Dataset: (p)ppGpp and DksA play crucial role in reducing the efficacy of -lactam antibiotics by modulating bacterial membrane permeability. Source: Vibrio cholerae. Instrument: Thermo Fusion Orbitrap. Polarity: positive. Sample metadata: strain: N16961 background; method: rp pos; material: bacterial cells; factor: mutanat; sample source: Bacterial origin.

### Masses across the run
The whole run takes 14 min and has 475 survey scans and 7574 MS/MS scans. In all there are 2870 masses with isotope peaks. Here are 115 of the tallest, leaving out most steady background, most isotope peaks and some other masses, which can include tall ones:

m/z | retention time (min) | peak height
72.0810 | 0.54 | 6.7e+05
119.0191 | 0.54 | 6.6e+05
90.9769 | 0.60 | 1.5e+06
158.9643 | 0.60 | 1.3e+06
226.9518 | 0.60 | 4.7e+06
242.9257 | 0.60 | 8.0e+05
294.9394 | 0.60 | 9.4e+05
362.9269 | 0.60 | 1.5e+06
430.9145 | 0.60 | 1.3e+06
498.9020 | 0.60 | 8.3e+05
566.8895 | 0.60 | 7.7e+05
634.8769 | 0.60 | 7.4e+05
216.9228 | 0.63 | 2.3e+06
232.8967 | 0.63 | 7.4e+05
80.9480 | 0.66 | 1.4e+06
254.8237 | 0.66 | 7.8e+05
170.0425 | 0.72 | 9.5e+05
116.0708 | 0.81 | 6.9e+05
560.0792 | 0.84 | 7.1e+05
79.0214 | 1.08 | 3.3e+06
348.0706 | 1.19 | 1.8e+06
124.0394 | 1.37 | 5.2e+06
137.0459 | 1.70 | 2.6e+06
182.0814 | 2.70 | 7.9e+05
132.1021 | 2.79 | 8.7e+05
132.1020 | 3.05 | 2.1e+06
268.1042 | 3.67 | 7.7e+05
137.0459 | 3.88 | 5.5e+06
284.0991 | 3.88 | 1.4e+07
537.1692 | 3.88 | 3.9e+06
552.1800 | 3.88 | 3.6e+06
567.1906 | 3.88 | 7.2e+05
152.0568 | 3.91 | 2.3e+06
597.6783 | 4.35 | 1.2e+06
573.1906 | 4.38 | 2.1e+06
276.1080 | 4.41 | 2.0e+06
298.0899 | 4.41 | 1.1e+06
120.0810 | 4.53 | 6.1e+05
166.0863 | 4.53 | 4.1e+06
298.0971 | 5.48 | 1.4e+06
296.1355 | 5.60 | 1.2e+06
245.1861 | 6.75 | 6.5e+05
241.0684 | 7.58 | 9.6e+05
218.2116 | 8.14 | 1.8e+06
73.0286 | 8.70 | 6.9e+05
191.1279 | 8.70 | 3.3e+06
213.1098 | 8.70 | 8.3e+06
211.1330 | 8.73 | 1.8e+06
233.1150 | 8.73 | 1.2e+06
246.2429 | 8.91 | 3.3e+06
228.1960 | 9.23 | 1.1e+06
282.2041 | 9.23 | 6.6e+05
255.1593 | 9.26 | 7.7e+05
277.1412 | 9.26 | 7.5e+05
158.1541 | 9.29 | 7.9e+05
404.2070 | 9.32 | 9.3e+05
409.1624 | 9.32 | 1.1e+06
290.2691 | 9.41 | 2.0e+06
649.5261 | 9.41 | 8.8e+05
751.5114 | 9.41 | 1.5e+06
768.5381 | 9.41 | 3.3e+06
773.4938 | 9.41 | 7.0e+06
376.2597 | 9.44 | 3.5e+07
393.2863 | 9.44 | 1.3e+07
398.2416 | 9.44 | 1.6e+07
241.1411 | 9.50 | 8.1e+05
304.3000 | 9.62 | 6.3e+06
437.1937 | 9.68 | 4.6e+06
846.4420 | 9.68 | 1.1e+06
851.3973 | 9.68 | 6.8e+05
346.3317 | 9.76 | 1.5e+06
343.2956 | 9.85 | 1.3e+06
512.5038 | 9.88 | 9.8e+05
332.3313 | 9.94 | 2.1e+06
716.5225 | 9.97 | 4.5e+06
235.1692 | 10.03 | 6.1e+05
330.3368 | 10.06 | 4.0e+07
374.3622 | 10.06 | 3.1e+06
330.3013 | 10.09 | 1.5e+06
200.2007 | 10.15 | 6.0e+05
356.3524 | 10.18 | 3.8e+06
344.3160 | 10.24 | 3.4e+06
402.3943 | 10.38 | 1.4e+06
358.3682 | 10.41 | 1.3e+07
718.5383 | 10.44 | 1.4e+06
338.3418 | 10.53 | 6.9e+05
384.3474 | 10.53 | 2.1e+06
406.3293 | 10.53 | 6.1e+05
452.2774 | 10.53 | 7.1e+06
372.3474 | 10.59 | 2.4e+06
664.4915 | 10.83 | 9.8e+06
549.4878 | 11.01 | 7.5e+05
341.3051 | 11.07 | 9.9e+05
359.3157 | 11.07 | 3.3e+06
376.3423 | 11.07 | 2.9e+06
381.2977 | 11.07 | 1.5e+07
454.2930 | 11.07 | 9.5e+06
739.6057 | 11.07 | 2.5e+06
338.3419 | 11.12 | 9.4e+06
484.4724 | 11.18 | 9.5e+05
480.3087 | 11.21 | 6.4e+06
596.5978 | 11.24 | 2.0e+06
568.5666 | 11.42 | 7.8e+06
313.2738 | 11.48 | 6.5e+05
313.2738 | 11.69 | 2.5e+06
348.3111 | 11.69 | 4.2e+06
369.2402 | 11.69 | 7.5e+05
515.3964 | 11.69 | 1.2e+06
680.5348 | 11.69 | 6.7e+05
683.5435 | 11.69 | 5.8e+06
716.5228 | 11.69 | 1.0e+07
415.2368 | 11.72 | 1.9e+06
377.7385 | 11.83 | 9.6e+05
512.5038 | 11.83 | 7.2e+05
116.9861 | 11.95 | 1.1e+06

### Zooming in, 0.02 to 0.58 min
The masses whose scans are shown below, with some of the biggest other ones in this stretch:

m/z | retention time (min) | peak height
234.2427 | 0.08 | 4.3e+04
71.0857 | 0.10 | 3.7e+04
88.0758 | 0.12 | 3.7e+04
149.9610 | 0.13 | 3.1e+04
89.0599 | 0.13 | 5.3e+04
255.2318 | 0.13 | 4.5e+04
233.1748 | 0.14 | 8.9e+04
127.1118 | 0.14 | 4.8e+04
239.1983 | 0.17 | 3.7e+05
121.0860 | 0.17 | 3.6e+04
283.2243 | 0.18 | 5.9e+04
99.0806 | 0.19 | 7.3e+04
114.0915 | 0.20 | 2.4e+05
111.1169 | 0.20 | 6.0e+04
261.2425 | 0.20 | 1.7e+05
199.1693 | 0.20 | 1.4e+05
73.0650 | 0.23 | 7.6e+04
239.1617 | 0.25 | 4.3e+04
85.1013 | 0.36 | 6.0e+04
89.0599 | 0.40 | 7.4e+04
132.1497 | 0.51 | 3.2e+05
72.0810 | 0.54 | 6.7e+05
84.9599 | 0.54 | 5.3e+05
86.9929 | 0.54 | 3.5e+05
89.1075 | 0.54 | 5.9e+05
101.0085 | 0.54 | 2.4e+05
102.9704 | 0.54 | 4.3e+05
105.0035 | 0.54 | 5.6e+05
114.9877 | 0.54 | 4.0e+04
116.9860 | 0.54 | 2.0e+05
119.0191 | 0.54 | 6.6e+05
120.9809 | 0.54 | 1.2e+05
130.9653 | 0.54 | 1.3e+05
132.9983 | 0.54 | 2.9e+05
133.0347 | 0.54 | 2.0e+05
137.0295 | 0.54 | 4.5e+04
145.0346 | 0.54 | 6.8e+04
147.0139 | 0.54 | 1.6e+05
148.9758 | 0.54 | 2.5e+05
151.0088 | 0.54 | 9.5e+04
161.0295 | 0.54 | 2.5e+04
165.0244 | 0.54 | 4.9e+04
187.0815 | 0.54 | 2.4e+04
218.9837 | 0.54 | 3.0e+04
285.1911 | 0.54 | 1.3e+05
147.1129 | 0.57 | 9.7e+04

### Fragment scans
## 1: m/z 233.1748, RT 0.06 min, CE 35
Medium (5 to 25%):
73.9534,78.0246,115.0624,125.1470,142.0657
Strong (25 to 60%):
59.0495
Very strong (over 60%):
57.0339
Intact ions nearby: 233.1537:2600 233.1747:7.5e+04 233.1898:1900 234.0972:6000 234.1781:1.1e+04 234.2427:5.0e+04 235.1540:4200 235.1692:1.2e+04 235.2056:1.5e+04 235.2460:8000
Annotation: Ion formula C12H25O4+; adduct and structure open.
Candidates, with the chance of each:
- CC=COCC(C)OCC(C)OCC(C)O as [M+H]+, p=0.06
- Tetrapropylene glycol, CC(O)COC(C)COC(C)COC(C)CO as [M+H-H2O]+, p=0.06
- 3-[3-(3-prop-2-enoxypropoxy)propoxy]propan-1-ol, C=CCOCCCOCCCOCCCO as [M+H]+, p=0.05
- CC=COC(C)COCC(C)OCC(C)O as [M+H]+ (in silico), p=0.04
- other, p=0.79
Annotated peaks:
- 59.0495 = C3H7O+
- 57.0339 = C3H5O+

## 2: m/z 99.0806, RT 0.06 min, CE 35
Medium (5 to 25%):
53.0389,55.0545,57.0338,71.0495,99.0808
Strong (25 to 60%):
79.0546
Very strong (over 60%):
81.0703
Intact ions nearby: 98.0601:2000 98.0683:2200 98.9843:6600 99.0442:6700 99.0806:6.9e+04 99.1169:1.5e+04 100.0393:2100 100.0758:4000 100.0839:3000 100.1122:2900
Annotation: Ion C6H11O+, likely [M+H]+ of C6H10O; structure open.
Candidates for C6H10O [M+H]+, with the chance of each:
- Cyclohexanone, O=C1CCCCC1, p=0.22
- 3-methylcyclopentanone, CC1CCC(=O)C1, p=0.08
- 4-hexen-3-one, CC=CC(=O)CC, p=0.07
- other, p=0.63
Annotated peaks:
- 99.0808 = C6H11O+ precursor
- 81.0703 = C6H9+ loss of H2O
- 71.0495 = C4H7O+ loss of C2H4
- 57.0338 = C3H5O+ loss of C3H6
- 55.0545 = C4H7+ loss of C2H4O
- 53.0389 = C4H5+ loss of C2H6O

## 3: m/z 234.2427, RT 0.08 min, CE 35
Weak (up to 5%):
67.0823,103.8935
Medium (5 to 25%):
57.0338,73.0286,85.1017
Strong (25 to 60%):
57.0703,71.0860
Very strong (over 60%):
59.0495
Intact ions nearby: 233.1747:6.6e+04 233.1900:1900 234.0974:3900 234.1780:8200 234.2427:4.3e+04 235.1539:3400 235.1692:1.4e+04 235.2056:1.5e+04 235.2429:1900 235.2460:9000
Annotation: Ion C13H32NO2+, likely [M+NH4]+ of C13H28O2; structure open. Class: Organooxygen compounds.
Annotated peaks:
- 85.1017 = C6H13+
- 71.0860 = C5H11+
- 59.0495 = C3H7O+
- 57.0703 = C4H9+
- 57.0338 = C3H5O+

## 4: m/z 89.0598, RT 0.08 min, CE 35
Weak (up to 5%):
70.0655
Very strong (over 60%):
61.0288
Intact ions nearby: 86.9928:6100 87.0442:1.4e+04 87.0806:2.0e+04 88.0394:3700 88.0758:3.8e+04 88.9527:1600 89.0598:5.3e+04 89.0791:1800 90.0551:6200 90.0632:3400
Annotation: Tentatively Ethyl acetate, CCOC(C)=O or a related isomer (C4H8O2, [M+H]+).
Candidates for C4H8O2 [M+H]+, with the chance of each:
- Ethyl acetate, CCOC(C)=O, p=0.48
- other, p=0.52
Annotated peaks:
- 61.0288 = C2H5O2+ loss of C2H4

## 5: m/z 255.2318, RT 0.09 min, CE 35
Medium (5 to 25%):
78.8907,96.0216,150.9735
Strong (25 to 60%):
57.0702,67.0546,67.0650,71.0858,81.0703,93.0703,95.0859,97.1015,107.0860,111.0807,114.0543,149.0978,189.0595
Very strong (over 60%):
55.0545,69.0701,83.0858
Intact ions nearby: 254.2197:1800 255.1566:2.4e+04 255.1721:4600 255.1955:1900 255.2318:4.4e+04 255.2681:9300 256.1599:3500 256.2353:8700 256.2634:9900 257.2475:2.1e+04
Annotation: Ion formula C16H31O2+; adduct and structure open.
Annotated peaks:
- 111.0807 = C7H11O+
- 107.0860 = C8H11+
- 97.1015 = C7H13+
- 95.0859 = C7H11+
- 93.0703 = C7H9+
- 83.0858 = C6H11+
- 81.0703 = C6H9+
- 71.0858 = C5H11+
- 69.0701 = C5H9+
- 67.0546 = C5H7+
- 57.0702 = C4H9+
- 55.0545 = C4H7+

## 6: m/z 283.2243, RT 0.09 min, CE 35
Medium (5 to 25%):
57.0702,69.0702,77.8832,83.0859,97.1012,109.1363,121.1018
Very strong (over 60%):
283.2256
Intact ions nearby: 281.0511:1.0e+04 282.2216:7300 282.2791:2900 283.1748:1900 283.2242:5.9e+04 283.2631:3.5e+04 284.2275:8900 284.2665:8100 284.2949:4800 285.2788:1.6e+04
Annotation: Ion C15H32NaO3+, likely [M+Na]+ of C15H32O3; structure open. This ion alone may not settle the call.
Annotated peaks:
- 283.2256 = C15H32NaO3+ precursor
- 121.1018 = C9H13+
- 97.1012 = C7H13+
- 83.0859 = C6H11+
- 69.0702 = C5H9+
- 57.0702 = C4H9+

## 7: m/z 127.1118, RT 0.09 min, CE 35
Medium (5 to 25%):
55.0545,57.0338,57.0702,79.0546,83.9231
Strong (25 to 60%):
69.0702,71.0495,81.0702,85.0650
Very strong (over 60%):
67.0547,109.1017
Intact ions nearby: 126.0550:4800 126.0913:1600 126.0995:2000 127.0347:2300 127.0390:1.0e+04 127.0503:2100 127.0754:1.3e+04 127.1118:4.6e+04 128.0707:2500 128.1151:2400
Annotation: Ion C8H15O+, likely [M+H]+ of C8H14O; structure open.
Annotated peaks:
- 109.1017 = C8H13+ loss of H2O
- 85.0650 = C5H9O+ loss of C3H6
- 81.0702 = C6H9+ loss of C2H6O
- 79.0546 = C6H7+
- 71.0495 = C4H7O+ loss of C4H8
- 69.0702 = C5H9+ loss of C3H6O
- 67.0547 = C5H7+ loss of C3H8O
- 57.0702 = C4H9+ loss of C4H6O
- 57.0338 = C3H5O+ loss of C5H10
- 55.0545 = C4H7+ loss of C4H8O

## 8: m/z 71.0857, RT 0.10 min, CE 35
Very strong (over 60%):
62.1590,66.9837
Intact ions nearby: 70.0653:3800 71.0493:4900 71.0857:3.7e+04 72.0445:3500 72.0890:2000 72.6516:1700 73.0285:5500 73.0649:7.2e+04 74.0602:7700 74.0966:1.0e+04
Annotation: Ion formula C5H11+; adduct and structure open. Possibly formed in the source. Some main peaks are unassigned, so the spectrum may be mixed.

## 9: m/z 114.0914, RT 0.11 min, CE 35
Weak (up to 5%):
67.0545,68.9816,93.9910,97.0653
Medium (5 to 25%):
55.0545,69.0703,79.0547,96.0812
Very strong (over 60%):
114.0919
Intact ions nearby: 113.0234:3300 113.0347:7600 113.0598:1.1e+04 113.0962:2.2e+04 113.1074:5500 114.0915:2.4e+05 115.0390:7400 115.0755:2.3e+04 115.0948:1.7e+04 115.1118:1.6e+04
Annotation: Ion formula C6H12NO+; adduct and structure open.
Annotated peaks:
- 114.0919 = C6H12NO+ precursor
- 97.0653 = C6H9O+ loss of NH3
- 96.0812 = C6H10N+ loss of H2O
- 79.0547 = C6H7+ loss of H2O + NH3
- 69.0703 = C5H9+ loss of CH3NO
- 67.0545 = C5H7+ loss of CH5NO
- 55.0545 = C4H7+ loss of C2H5NO

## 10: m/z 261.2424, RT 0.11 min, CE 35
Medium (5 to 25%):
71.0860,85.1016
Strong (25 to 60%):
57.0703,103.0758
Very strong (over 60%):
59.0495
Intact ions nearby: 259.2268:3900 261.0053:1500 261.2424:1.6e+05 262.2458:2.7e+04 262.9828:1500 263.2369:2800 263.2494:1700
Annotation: Ion C15H33O3+, likely [M+H]+ of C15H32O3; structure open. Class: Organooxygen compounds.
Candidates for C15H32O3 [M+H]+, with the chance of each:
- 1-[2-(2-methoxyethoxy)ethoxy]decane, CCCCCCCCCCOCCOCCOC, p=0.45
- other, p=0.55
Annotated peaks:
- 103.0758 = C5H11O2+
- 85.1016 = C6H13+
- 71.0860 = C5H11+
- 59.0495 = C3H7O+
- 57.0703 = C4H9+

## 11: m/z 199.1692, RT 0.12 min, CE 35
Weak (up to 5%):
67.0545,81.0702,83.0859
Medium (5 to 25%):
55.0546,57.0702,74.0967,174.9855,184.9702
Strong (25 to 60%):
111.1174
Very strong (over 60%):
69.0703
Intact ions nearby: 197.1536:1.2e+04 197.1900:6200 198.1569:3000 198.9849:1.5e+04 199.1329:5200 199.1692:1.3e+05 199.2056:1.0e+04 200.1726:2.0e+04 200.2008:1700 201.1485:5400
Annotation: Ion C12H23O2+, likely [M+H]+ of C12H22O2; structure open.
Annotated peaks:
- 111.1174 = C8H15+ loss of C4H8O2
- 83.0859 = C6H11+
- 81.0702 = C6H9+
- 69.0703 = C5H9+
- 67.0545 = C5H7+
- 57.0702 = C4H9+
- 55.0546 = C4H7+

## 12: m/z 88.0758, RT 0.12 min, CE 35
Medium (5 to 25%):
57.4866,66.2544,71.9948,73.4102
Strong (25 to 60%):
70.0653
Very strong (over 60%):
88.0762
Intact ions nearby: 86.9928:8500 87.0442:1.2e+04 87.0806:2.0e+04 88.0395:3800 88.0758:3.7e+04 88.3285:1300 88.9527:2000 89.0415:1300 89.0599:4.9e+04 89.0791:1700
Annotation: Ion formula C4H10NO+; adduct and structure open. A better scan would help confirm this.

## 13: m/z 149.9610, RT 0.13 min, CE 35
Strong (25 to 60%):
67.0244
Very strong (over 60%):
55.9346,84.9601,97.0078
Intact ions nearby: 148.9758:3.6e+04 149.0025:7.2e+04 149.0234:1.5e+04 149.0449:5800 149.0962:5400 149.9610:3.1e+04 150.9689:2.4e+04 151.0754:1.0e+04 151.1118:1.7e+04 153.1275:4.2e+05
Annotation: Reads as inorganic or metal-containing ion. A better scan would help confirm this.

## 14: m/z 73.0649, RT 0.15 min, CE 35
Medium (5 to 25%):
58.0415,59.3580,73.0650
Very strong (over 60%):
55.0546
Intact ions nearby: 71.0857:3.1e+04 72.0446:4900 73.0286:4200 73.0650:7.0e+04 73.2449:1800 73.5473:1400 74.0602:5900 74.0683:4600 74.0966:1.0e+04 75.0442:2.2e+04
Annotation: Ion C4H9O+, likely [M+H]+ of C4H8O; structure open. Class: Organooxygen compounds.
Candidates for C4H8O [M+H]+, with the chance of each:
- Butanone, CCC(C)=O, p=0.47
- 2-methylpropanal, CC(C)C=O, p=0.11
- other, p=0.42
Annotated peaks:
- 73.0650 = C4H9O+ precursor
- 55.0546 = C4H7+ loss of H2O

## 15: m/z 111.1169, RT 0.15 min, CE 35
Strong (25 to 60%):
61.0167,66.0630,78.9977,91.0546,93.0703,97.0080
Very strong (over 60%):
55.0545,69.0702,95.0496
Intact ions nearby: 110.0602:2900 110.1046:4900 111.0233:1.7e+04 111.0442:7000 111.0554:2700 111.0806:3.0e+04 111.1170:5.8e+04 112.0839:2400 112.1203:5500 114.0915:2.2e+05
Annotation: Ion formula C8H15+; adduct and structure open. Some main peaks are unassigned, so the spectrum may be mixed.

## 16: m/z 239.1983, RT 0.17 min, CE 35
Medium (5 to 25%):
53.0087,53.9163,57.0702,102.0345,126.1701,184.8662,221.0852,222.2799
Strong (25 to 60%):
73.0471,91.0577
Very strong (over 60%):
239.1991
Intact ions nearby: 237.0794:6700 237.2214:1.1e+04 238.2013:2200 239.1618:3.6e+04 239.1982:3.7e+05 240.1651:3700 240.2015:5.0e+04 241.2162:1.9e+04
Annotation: Reads as siloxane background ion. A better scan would help confirm this.

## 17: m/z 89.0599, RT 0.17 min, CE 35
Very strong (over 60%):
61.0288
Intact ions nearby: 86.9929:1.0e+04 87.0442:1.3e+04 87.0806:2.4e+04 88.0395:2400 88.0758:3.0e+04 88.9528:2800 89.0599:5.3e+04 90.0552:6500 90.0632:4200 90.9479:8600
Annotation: Ion formula C4H9O2+; adduct and structure open.
Candidates for C4H8O2 [M+H]+, with the chance of each:
- Ethyl acetate, CCOC(C)=O, p=0.16
- other, p=0.84
Annotated peaks:
- 61.0288 = C2H5O2+ loss of C2H4

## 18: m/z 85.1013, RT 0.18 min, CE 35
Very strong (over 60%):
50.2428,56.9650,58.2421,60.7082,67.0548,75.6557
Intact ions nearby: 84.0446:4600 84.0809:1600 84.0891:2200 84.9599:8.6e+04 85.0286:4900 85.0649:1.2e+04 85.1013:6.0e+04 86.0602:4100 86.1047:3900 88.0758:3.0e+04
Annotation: Ion formula probably C6H13+. Some main peaks are unassigned, so the spectrum may be mixed. The spectrum may be mixed.

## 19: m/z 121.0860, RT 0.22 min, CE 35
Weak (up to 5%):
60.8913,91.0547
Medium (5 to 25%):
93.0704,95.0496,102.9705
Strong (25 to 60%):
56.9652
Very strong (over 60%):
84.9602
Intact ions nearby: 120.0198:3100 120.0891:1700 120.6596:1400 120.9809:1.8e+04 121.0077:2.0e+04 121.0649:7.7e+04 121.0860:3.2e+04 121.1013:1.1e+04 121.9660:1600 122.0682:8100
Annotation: Ion formula C5H13O3+; adduct and structure open. This ion alone may not settle the call. Some main peaks are unassigned, so the spectrum may be mixed. The spectrum may be mixed.

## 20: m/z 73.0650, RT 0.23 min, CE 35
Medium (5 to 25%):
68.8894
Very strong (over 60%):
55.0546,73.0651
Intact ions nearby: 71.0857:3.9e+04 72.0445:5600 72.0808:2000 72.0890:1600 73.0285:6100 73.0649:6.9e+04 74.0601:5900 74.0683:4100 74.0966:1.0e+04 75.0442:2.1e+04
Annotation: Ion formula C4H9O+; adduct and structure open.
Candidates for C4H8O [M+H]+, with the chance of each:
- 2-methylpropanal, CC(C)C=O, p=0.14
- Butanone, CCC(C)=O, p=0.07
- other, p=0.79
Annotated peaks:
- 73.0651 = C4H9O+ precursor
- 55.0546 = C4H7+ loss of H2O

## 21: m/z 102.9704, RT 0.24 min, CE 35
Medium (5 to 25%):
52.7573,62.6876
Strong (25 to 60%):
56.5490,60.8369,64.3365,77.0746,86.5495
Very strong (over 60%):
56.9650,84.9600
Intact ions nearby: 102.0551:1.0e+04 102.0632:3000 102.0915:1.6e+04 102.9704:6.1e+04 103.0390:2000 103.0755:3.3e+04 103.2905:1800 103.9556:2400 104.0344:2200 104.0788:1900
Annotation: Reads as inorganic or metal-containing ion. A better scan would help confirm this.

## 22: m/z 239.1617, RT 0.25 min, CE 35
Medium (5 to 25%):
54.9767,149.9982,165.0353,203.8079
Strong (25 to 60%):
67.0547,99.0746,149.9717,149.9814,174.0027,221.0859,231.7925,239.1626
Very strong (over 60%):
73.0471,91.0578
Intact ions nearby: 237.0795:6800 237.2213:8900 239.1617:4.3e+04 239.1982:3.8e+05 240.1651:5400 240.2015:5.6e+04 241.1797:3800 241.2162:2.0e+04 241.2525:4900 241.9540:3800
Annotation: Reads as siloxane background ion. The spectrum may be mixed.

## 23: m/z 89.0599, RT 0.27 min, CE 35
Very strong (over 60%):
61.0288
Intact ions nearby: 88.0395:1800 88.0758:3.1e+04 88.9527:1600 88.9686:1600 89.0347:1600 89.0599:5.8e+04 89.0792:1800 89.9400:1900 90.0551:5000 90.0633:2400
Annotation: Tentatively Ethyl acetate, CCOC(C)=O or a related isomer (C4H8O2, [M+H]+).
Candidates for C4H8O2 [M+H]+, with the chance of each:
- Ethyl acetate, CCOC(C)=O, p=0.48
- other, p=0.52
Annotated peaks:
- 61.0288 = C2H5O2+ loss of C2H4

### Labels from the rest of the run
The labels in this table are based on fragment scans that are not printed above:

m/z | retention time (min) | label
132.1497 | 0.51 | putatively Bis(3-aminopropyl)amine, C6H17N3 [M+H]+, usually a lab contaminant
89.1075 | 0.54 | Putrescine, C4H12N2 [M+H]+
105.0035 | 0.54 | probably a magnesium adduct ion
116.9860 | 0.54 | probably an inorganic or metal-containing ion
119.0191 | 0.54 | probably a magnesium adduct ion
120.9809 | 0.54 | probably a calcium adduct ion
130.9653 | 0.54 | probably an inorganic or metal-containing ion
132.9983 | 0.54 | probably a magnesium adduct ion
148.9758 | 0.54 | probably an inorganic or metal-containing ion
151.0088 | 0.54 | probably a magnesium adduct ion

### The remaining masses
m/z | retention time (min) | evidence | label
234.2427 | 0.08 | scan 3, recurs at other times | probably C13H28O2 [M+NH4]+ (perhaps background, or a peak's tail)
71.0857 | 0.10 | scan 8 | probably C5H11+ (the spectrum may be mixed)
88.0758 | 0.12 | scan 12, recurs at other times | probably C4H10NO+ (perhaps background, or a peak's tail)
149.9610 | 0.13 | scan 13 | probably an inorganic or metal-containing ion
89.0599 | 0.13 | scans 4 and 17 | tentatively Ethyl acetate or an isomer, C4H8O2 [M+H]+, usually a lab contaminant
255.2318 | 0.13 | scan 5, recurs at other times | C16H31O2+ (perhaps background, or a peak's tail)
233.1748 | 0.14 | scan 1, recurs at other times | C12H25O4+ (perhaps background, or a peak's tail)
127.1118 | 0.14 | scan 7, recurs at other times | probably C8H14O [M+H]+ (perhaps background, or a peak's tail)
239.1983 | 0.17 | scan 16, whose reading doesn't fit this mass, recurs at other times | unknown (perhaps background, or a peak's tail)
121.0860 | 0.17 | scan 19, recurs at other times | probably C5H13O3+ (the spectrum may be mixed) (perhaps background, or a peak's tail)
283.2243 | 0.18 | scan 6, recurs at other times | probably C15H32O3 [M+Na]+ (perhaps background, or a peak's tail)
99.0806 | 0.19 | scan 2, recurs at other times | probably C6H10O [M+H]+ (perhaps background, or a peak's tail)
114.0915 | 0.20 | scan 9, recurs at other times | C6H12NO+ (perhaps background, or a peak's tail)
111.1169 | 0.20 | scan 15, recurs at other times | probably C8H15+ (the spectrum may be mixed) (perhaps background, or a peak's tail)
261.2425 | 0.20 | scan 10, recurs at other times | probably C15H32O3 [M+H]+ (perhaps background, or a peak's tail)
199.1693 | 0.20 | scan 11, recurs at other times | probably C12H22O2 [M+H]+ (perhaps background, or a peak's tail)
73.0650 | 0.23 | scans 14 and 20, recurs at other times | probably C4H8O [M+H]+ (perhaps background, or a peak's tail)
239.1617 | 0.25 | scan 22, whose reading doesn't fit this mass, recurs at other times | unknown (perhaps background, or a peak's tail)
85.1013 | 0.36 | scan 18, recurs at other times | tentatively C6H13+ (the spectrum may be mixed) (perhaps background, or a peak's tail)
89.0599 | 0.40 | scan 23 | tentatively Ethyl acetate or an isomer, C4H8O2 [M+H]+, usually a lab contaminant
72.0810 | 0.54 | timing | probably [M+H-NH3]+ of the molecule that gives 89.1075 (Putrescine)
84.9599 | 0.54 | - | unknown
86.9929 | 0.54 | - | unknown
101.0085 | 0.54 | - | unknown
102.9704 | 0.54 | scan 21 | probably an inorganic or metal-containing ion
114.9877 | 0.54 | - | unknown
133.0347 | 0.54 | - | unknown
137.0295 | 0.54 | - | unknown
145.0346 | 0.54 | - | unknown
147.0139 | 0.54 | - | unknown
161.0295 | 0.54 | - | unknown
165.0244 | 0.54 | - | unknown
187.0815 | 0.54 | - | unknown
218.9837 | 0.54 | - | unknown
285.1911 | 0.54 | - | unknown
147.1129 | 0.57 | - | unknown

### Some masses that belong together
- At 0.54 min, 2 masses probably come from one molecule, Putrescine (C4H12N2): 89.1075 [M+H]+ and 72.0810 [M+H-NH3]+.